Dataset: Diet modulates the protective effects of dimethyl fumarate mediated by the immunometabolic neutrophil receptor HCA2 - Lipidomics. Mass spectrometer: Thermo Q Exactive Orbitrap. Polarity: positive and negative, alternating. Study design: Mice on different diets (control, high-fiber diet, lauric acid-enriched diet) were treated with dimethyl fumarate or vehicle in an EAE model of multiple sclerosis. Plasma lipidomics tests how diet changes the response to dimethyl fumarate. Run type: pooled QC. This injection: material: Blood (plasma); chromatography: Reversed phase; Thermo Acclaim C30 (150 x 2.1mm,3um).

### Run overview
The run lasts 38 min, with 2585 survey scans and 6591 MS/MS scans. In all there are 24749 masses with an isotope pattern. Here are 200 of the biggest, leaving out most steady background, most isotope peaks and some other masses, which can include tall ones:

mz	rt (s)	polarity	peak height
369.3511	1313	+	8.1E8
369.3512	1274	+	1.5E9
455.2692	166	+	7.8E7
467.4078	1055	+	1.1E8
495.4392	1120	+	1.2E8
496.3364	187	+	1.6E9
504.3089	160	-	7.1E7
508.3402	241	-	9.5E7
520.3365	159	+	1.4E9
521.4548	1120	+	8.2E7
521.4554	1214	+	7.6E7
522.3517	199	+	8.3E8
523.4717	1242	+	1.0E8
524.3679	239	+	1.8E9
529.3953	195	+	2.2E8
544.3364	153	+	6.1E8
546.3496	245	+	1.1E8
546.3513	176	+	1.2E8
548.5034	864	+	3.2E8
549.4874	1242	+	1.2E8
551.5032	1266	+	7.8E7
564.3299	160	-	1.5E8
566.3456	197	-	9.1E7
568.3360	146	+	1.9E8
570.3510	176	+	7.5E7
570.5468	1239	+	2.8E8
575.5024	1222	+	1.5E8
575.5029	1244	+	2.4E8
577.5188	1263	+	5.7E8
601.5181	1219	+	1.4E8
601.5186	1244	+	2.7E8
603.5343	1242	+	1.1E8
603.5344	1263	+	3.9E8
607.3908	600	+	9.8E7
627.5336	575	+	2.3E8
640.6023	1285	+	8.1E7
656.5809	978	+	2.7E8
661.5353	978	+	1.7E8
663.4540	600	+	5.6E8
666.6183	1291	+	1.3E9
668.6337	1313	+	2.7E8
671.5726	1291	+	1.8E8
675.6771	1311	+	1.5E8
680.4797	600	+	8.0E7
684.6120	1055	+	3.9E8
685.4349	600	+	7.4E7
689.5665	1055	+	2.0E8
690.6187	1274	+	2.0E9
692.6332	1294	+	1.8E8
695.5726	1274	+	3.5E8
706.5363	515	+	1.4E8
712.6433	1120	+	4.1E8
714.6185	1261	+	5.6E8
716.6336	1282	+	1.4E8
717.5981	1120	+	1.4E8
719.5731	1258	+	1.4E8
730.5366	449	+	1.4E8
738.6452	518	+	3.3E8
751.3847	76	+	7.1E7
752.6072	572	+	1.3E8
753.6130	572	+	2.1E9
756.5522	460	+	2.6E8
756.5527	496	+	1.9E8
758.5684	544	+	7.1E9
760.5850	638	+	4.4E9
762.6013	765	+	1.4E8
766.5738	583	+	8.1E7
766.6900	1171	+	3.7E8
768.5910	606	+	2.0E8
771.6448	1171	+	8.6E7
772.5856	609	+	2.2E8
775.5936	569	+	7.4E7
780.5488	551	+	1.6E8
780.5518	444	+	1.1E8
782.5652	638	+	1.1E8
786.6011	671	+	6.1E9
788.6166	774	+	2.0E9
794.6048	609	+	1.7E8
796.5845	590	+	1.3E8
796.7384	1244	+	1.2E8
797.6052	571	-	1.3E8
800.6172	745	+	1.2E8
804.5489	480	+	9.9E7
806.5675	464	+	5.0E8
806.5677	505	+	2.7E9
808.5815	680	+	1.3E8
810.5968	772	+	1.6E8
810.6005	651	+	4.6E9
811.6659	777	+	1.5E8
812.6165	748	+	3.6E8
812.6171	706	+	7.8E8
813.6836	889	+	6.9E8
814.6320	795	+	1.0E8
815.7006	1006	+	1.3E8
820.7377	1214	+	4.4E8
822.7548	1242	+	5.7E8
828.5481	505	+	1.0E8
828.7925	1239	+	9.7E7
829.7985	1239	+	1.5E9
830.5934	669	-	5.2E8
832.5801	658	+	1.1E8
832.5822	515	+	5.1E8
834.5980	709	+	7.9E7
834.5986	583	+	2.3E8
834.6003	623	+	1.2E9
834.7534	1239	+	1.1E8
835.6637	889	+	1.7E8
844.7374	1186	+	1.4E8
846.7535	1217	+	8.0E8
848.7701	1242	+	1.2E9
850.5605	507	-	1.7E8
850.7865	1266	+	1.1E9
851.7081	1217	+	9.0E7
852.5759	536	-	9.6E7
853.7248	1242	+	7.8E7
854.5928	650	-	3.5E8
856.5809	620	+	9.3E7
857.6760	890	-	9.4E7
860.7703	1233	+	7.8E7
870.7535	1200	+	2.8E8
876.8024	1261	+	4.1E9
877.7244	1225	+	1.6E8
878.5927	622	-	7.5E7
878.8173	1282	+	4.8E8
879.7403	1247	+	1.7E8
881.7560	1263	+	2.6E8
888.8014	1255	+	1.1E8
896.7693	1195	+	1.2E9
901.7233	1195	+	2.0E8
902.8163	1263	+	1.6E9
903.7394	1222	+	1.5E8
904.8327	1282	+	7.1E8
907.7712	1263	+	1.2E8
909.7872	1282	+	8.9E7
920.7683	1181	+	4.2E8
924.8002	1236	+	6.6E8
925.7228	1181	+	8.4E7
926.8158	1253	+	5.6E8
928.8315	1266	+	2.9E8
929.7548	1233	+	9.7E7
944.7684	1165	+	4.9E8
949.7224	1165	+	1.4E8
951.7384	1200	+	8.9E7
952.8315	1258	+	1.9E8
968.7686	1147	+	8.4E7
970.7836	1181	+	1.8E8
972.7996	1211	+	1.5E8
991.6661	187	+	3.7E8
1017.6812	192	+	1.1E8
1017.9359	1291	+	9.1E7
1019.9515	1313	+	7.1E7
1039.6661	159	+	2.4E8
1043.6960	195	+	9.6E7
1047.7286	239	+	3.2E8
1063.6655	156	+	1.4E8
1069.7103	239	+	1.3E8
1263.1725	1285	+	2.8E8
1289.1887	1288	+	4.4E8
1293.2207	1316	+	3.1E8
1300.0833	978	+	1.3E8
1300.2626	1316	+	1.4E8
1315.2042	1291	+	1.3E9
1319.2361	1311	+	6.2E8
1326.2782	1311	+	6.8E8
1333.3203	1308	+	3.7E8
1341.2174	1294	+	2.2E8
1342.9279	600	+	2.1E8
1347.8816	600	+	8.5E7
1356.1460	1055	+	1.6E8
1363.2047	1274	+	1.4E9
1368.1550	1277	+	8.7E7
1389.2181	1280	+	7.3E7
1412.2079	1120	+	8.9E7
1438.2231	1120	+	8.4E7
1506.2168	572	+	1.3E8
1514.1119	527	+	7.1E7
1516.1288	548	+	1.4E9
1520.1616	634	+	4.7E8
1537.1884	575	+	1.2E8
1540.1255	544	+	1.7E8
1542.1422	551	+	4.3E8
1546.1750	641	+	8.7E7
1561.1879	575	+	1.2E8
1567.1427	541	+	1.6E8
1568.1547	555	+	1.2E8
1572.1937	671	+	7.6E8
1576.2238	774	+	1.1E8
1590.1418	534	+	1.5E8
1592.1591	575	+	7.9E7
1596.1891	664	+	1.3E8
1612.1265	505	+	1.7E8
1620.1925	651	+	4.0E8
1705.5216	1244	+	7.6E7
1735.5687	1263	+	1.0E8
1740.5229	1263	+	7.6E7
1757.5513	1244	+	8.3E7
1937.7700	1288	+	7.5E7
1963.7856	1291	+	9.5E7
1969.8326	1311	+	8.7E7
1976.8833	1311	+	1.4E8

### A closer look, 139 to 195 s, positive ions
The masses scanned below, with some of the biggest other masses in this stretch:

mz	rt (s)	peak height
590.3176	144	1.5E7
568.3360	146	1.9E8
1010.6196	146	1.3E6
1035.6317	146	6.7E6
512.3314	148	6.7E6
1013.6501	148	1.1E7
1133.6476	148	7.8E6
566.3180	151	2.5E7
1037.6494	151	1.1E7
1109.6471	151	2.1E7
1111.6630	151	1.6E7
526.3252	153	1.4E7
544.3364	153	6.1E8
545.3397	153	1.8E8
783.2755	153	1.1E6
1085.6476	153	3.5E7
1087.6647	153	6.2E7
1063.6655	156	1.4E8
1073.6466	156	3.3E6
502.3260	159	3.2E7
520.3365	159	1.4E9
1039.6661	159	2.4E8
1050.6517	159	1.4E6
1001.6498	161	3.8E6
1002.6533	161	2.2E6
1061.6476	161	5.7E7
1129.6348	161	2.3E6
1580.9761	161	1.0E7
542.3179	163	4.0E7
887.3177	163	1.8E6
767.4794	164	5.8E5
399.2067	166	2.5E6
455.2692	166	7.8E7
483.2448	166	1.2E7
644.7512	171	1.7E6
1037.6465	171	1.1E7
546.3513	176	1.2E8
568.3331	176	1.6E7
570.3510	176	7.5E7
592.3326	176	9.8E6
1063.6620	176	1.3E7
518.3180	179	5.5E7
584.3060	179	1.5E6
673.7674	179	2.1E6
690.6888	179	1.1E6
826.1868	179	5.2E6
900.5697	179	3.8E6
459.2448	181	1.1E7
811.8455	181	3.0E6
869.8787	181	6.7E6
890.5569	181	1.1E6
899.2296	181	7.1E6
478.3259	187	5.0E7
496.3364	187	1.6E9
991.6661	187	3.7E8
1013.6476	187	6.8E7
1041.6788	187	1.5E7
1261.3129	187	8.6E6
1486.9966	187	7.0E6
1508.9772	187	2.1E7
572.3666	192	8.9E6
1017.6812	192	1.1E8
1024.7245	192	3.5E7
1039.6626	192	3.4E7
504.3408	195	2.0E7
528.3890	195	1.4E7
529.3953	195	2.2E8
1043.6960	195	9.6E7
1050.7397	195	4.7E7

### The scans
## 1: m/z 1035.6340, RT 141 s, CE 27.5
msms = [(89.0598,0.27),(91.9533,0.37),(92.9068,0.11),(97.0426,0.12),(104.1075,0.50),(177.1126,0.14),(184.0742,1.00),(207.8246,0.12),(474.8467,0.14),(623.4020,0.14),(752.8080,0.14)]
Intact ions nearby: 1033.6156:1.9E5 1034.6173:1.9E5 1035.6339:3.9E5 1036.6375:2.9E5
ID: Tentatively the lipid LPC 18:3 (C26H48NO7P, [2M+H]+). Another ion of the same compound would help confirm this.
Annotated peaks: 184.0742: C5H15NO4P+; 104.1075: C5H14NO+

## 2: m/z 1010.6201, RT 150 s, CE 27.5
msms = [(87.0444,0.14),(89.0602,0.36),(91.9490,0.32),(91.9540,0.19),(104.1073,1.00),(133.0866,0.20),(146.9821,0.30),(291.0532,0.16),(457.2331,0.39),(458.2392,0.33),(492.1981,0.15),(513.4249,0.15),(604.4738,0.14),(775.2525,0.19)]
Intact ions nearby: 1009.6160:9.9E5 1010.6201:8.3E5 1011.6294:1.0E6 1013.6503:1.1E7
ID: Low-mass fragments fit 104.1073 C5H14NO+, 89.0602 C4H9O2+, 87.0444 C4H7O2+.

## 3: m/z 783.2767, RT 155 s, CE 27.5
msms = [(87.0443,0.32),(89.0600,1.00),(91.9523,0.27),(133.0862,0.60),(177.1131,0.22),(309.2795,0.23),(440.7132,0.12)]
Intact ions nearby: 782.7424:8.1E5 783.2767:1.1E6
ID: Low-mass fragments fit 89.0600 C4H9O2+, 87.0443 C4H7O2+.

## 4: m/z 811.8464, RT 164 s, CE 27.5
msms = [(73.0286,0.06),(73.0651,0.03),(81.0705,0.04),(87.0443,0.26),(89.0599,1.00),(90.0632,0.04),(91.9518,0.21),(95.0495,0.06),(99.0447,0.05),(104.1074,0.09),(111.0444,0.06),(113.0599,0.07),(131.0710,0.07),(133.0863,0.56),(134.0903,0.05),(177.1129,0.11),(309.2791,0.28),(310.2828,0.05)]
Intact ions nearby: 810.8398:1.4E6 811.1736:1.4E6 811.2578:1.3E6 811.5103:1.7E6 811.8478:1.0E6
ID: Low-mass fragments fit 104.1074 C5H14NO+, 89.0599 C4H9O2+, 87.0443 C4H7O2+, 73.0286 C3H5O2+. The spectrum may be mixed.

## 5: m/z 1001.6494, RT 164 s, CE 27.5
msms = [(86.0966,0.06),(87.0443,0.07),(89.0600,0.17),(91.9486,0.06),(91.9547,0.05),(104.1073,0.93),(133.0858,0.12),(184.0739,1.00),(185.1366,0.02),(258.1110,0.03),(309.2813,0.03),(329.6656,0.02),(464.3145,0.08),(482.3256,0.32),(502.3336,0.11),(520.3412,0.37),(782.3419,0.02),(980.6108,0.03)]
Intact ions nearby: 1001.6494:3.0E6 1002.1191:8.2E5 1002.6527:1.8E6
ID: Low-mass fragments fit 104.1073 C5H14NO+, 89.0600 C4H9O2+, 87.0443 C4H7O2+, 86.0966 C5H12N+.

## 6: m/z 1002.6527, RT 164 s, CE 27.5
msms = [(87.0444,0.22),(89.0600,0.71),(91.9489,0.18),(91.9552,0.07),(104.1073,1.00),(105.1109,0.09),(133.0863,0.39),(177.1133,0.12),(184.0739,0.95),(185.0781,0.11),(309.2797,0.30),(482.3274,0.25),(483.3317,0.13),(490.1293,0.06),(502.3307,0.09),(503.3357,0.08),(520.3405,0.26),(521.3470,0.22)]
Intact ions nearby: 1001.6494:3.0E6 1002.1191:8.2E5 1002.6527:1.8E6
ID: Low-mass fragments fit 104.1073 C5H14NO+, 89.0600 C4H9O2+, 87.0444 C4H7O2+.

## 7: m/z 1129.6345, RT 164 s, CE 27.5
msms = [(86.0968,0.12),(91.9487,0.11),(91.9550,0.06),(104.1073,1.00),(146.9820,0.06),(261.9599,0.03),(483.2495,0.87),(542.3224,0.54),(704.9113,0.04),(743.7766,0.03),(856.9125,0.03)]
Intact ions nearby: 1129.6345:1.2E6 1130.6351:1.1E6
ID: Low-mass fragments fit 104.1073 C5H14NO+, 86.0968 C5H12N+.

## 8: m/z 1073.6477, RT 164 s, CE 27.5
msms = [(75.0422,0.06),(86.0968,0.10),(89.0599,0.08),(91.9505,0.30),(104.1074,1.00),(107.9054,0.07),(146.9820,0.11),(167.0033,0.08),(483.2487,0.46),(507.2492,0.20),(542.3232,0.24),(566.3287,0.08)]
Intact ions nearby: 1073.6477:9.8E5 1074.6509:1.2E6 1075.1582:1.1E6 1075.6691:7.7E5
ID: Low-mass fragments fit 104.1074 C5H14NO+, 89.0599 C4H9O2+, 86.0968 C5H12N+.

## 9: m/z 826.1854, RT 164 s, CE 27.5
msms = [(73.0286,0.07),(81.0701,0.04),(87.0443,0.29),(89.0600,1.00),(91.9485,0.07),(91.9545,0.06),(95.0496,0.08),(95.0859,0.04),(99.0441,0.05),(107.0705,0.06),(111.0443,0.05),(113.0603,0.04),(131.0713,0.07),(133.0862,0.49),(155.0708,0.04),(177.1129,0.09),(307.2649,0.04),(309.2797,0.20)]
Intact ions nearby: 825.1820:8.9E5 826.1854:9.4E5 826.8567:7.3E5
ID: Low-mass fragments fit 107.0705 C4H11O3+, 89.0600 C4H9O2+, 87.0443 C4H7O2+, 73.0286 C3H5O2+.

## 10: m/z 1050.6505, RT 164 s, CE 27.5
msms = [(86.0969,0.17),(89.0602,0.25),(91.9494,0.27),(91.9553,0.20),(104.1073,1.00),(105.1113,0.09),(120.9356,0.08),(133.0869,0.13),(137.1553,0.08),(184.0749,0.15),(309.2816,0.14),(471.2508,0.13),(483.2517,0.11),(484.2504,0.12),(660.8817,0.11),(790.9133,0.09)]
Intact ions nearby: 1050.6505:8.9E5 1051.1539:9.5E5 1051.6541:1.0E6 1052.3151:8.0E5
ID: Low-mass fragments fit 104.1073 C5H14NO+, 89.0602 C4H9O2+, 86.0969 C5H12N+.

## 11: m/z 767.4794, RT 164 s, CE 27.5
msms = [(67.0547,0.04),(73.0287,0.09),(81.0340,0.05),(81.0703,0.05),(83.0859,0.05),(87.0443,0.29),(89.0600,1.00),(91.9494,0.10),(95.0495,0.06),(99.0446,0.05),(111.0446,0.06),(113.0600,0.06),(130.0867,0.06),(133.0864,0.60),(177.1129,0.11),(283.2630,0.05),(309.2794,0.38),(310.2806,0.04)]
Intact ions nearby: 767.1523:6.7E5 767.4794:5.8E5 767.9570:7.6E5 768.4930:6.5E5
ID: Low-mass fragments fit 89.0600 C4H9O2+, 87.0443 C4H7O2+, 73.0287 C3H5O2+. The spectrum may be mixed.

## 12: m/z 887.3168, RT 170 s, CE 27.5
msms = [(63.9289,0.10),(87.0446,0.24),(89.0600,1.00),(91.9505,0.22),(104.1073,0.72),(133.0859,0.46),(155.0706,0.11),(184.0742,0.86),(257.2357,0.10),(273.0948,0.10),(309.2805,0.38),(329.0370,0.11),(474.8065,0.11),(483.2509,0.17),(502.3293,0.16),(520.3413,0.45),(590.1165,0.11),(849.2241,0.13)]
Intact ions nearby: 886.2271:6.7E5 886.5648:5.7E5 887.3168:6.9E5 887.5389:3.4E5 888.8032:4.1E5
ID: Low-mass fragments fit 104.1073 C5H14NO+, 89.0600 C4H9O2+, 87.0446 C4H7O2+.

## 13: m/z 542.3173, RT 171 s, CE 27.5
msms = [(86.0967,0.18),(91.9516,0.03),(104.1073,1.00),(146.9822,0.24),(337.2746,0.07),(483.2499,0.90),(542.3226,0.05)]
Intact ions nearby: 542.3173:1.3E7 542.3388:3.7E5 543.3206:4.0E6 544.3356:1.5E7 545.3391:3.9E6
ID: Ion C26H50NNaO7P+, likely [M+Na]+ of C26H50NO7P; structure open. Class: Glycerophospholipids.
Annotated peaks: 542.3226: C26H50NNaO7P+ precursor; 483.2499: C23H41NaO7P+ (C3H9N lost); 146.9822: C2H5NaO4P+; 104.1073: C5H14NO+; 86.0967: C5H12N+

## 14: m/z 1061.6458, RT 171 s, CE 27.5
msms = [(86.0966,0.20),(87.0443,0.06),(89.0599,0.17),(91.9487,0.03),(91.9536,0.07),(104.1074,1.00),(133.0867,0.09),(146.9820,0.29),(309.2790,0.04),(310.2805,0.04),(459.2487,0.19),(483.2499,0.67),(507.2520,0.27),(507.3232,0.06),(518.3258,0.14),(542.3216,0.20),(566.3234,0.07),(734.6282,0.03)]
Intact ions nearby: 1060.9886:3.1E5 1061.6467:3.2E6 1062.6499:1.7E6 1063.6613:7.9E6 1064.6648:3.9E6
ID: Elutes with scan 13, and the two masses fit one molecule, C26H50NO7P, as [M+Na]+ there and [2M+Na]+ here. Tentatively the lipid LPC 18:2 (C26H50NO7P, [2M+Na]+). Another ion of the same compound would help confirm this.
Annotated peaks: 146.9820: C2H5NaO4P+; 104.1074: C5H14NO+; 87.0443: C4H7O2+; 86.0966: C5H12N+

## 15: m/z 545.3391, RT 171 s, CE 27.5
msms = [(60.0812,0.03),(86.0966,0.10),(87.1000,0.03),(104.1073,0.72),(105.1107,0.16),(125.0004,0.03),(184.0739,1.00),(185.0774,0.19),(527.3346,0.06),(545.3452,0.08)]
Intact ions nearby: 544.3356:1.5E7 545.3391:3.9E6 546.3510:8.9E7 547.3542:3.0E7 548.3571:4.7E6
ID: Low-mass fragments fit 104.1073 C5H14NO+, 86.0966 C5H12N+.

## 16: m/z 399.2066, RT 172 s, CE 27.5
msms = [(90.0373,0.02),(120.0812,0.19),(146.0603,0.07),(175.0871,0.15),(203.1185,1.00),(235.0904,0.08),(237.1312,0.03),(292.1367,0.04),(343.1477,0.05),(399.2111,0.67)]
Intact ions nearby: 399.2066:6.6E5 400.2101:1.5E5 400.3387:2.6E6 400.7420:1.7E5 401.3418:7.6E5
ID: Low-mass fragments fit 120.0812 C8H10N+. Ranked ion formulas (unconfirmed): C23H31N2O2S+ 0.11.

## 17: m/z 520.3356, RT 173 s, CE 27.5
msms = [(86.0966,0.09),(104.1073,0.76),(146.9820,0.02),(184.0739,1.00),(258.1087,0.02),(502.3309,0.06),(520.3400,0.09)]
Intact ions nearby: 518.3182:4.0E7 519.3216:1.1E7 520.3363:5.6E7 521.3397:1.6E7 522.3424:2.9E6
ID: Comes out with scan 13, and together they fit one molecule, C26H50NO7P, as [M+Na]+ there and [M+H]+ here. Tentatively the lipid LPC 18:2 (C26H50NO7P, [M+H]+).
Annotated peaks: 520.3400: C26H51NO7P+ precursor; 502.3309: C26H49NO6P+ (H2O lost); 184.0739: C5H15NO4P+; 104.1073: C5H14NO+; 86.0966: C5H12N+

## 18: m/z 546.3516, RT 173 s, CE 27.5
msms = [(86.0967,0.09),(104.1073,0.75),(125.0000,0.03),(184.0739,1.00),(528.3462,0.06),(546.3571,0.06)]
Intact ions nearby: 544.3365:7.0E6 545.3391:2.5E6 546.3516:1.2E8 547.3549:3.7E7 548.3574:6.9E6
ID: Probably LPC 20:3, C28H52NO7P, as [M+H]+.
Annotated peaks: 546.3571: C28H53NO7P+ precursor; 528.3462: C28H51NO6P+ (H2O lost); 184.0739: C5H15NO4P+; 104.1073: C5H14NO+; 86.0967: C5H12N+

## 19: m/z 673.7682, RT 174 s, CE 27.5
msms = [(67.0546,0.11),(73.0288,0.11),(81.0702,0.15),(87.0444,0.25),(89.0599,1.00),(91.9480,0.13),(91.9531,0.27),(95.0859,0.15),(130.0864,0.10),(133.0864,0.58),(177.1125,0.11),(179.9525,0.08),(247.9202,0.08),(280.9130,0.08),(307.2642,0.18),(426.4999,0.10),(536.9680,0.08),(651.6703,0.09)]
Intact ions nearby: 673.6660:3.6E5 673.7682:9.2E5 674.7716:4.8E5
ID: Low-mass fragments fit 95.0859 C7H11+, 89.0599 C4H9O2+, 87.0444 C4H7O2+, 81.0702 C6H9+, 73.0288 C3H5O2+, 67.0546 C5H7+.

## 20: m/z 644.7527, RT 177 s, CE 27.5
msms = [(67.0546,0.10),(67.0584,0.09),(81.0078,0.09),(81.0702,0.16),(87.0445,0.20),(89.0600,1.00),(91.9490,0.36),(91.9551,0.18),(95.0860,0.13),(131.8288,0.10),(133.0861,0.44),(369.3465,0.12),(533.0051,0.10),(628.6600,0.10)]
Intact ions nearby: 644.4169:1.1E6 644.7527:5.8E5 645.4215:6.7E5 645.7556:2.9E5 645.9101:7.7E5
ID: Low-mass fragments fit 95.0860 C7H11+, 89.0600 C4H9O2+, 87.0445 C4H7O2+, 81.0702 C6H9+, 67.0546 C5H7+. The spectrum may be mixed.

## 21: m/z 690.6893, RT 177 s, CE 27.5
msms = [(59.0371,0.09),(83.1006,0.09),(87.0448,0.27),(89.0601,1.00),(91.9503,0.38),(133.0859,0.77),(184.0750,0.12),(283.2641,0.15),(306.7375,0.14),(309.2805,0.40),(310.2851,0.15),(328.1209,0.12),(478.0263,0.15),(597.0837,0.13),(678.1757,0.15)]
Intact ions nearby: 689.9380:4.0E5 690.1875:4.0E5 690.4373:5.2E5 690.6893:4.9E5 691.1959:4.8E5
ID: Low-mass fragments fit 89.0601 C4H9O2+, 87.0448 C4H7O2+. The spectrum may be mixed.

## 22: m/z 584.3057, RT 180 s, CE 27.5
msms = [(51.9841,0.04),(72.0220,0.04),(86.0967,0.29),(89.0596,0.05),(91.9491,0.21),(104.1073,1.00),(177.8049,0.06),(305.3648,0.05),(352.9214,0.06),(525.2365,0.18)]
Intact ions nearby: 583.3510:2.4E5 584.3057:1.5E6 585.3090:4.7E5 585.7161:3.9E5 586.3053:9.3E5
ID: Appears at about the same time as scan 18, and together they fit one molecule, C28H52NO7P, as [M+H]+ there and [M+K]+ here. Going by this scan only: Neutral losses: C3H9N to 525.2365. Low-mass fragments fit 104.1073 C5H14NO+, 89.0596 C4H9O2+, 86.0967 C5H12N+. Ranked ion formulas (unconfirmed): C29H46NO11+ 0.21.

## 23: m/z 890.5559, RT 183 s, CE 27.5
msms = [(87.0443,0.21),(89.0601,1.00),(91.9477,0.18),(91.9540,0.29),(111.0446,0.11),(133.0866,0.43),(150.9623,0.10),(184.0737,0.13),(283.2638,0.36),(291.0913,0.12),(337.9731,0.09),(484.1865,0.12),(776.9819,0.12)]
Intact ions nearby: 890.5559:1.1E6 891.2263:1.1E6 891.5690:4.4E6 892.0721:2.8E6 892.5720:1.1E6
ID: Best ion formula, uncertain: C42H86NO14P2+. Another ion of the same compound would help confirm this.
Annotated peaks: 283.2638: C18H35O2+; 184.0737: C5H15NO4P+; 133.0866: C6H13O3+; 111.0446: C6H7O2+; 89.0601: C4H9O2+; 87.0443: C4H7O2+

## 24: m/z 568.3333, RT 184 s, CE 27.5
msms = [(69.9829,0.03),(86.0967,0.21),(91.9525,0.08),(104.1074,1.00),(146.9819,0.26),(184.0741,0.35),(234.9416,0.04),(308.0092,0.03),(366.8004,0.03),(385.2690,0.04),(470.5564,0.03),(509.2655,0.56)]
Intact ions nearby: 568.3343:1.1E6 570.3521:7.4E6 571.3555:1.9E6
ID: Appears at about the same time as scan 18, and together they fit one molecule, C28H52NO7P, as [M+H]+ there and [M+Na]+ here. So this ion is probably C28H52NNaO7P+.
Annotated peaks: 509.2655: C25H43NaO7P+ (C3H9N lost); 146.9819: C2H5NaO4P+; 104.1074: C5H14NO+; 86.0967: C5H12N+

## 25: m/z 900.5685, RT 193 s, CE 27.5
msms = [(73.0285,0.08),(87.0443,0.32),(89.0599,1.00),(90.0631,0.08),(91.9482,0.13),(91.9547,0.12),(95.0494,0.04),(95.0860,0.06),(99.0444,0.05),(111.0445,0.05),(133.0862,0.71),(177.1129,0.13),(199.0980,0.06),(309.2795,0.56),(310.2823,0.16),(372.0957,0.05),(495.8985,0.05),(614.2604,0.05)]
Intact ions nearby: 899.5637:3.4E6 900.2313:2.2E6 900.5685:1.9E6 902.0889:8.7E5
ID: Low-mass fragments fit 95.0860 C7H11+, 89.0599 C4H9O2+, 87.0443 C4H7O2+, 73.0285 C3H5O2+. The spectrum may be mixed.

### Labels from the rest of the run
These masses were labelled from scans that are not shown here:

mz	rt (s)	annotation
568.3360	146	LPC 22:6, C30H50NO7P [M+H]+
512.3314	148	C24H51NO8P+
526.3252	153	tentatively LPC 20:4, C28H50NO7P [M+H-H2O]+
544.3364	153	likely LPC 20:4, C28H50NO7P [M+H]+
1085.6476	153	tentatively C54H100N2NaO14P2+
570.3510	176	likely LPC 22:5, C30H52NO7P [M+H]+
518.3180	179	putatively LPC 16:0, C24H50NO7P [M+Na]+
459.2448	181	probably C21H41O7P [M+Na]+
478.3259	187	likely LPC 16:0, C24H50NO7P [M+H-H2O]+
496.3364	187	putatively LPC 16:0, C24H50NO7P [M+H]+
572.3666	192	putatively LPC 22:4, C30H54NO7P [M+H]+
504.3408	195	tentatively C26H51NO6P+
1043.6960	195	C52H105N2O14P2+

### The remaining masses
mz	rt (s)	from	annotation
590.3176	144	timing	probably [M+Na]+ of the molecule that gives 568.3360 (LPC 22:6)
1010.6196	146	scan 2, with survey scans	probably an isotope peak of 1009.6157
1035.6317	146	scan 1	tentatively LPC 18:3, C26H48NO7P [2M+H]+
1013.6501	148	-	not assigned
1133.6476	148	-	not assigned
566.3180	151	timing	probably [M+Na]+ of the molecule that gives 544.3364 (likely LPC 20:4)
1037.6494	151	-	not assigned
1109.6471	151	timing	probably [2M+Na]+ of the molecule that gives 544.3364 (likely LPC 20:4)
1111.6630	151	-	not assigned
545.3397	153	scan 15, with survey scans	probably an isotope peak of 544.3364
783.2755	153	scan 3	not assigned
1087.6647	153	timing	probably [2M+H]+ of the molecule that gives 544.3364 (likely LPC 20:4)
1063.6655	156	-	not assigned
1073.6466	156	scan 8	not assigned
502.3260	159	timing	probably [M+H-H2O]+ of the molecule that gives 1061.6476 (tentatively LPC 18:2)
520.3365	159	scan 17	tentatively LPC 18:2, C26H50NO7P [M+H]+
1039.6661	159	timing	probably [2M+H]+ of the molecule that gives 520.3365 (tentatively LPC 18:2)
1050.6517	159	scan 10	not assigned
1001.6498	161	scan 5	not assigned
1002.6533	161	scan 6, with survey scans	probably an isotope peak of 1001.6498
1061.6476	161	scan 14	tentatively LPC 18:2, C26H50NO7P [2M+Na]+
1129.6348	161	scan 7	not assigned
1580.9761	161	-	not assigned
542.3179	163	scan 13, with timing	probably [M+Na]+ of the molecule that gives 1061.6476 (tentatively LPC 18:2)
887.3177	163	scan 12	not assigned
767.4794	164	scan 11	not assigned
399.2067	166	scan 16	not assigned
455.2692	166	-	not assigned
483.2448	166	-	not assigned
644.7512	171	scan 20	not assigned
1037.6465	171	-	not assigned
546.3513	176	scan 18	likely LPC 20:3, C28H52NO7P [M+H]+
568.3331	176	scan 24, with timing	probably [M+Na]+ of the molecule that gives 546.3513 (likely LPC 20:3)
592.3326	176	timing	probably [M+Na]+ of the molecule that gives 570.3510 (likely LPC 22:5)
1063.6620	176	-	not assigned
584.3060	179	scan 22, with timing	probably [M+K]+ of the molecule that gives 546.3513 (likely LPC 20:3)
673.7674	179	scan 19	not assigned
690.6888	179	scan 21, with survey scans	probably an isotope peak of 690.1870
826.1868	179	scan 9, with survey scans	probably an isotope peak of 825.8519
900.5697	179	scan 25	not assigned
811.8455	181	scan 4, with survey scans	probably an isotope peak of 811.1769
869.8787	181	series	probably an ethoxylated polymer, in a series 44.026 Da apart in neutral mass
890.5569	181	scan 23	tentatively C42H86NO14P2+
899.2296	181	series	probably an ethoxylated polymer, in a series 44.026 Da apart in neutral mass
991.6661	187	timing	probably [2M+H]+ of the molecule that gives 496.3364 (putatively LPC 16:0)
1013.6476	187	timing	probably [2M+Na]+ of the molecule that gives 496.3364 (putatively LPC 16:0)
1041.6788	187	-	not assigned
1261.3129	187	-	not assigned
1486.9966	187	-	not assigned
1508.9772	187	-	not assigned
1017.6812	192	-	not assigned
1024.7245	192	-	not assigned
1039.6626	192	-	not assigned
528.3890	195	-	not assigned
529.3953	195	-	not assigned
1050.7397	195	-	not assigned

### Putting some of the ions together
- At 146 s, 2 masses probably come from one molecule, LPC 22:6 (C30H50NO7P): 568.3360 [M+H]+ and 590.3176 [M+Na]+.
- At 153 s, 4 masses probably come from one molecule, likely LPC 20:4 (C28H50NO7P): 544.3364 [M+H]+, 566.3180 [M+Na]+, 1087.6647 [2M+H]+ and 1109.6471 [2M+Na]+.
- At 159 s, 2 masses probably come from one molecule, tentatively LPC 18:2 (C26H50NO7P): 520.3365 [M+H]+ and 1039.6661 [2M+H]+.
- At 161 s, 3 masses probably come from one molecule, tentatively LPC 18:2 (C26H50NO7P): 1061.6476 [2M+Na]+, 542.3179 [M+Na]+ and 502.3260 [M+H-H2O]+.
- At 176 s, 3 masses probably come from one molecule, likely LPC 20:3 (C28H52NO7P): 546.3513 [M+H]+, 568.3331 [M+Na]+ and 584.3060 [M+K]+.
- At 176 s, 2 masses probably come from one molecule, likely LPC 22:5 (C30H52NO7P): 570.3510 [M+H]+ and 592.3326 [M+Na]+.
- At 187 s, 3 masses probably come from one molecule, putatively LPC 16:0 (C24H50NO7P): 496.3364 [M+H]+, 991.6661 [2M+H]+ and 1013.6476 [2M+Na]+.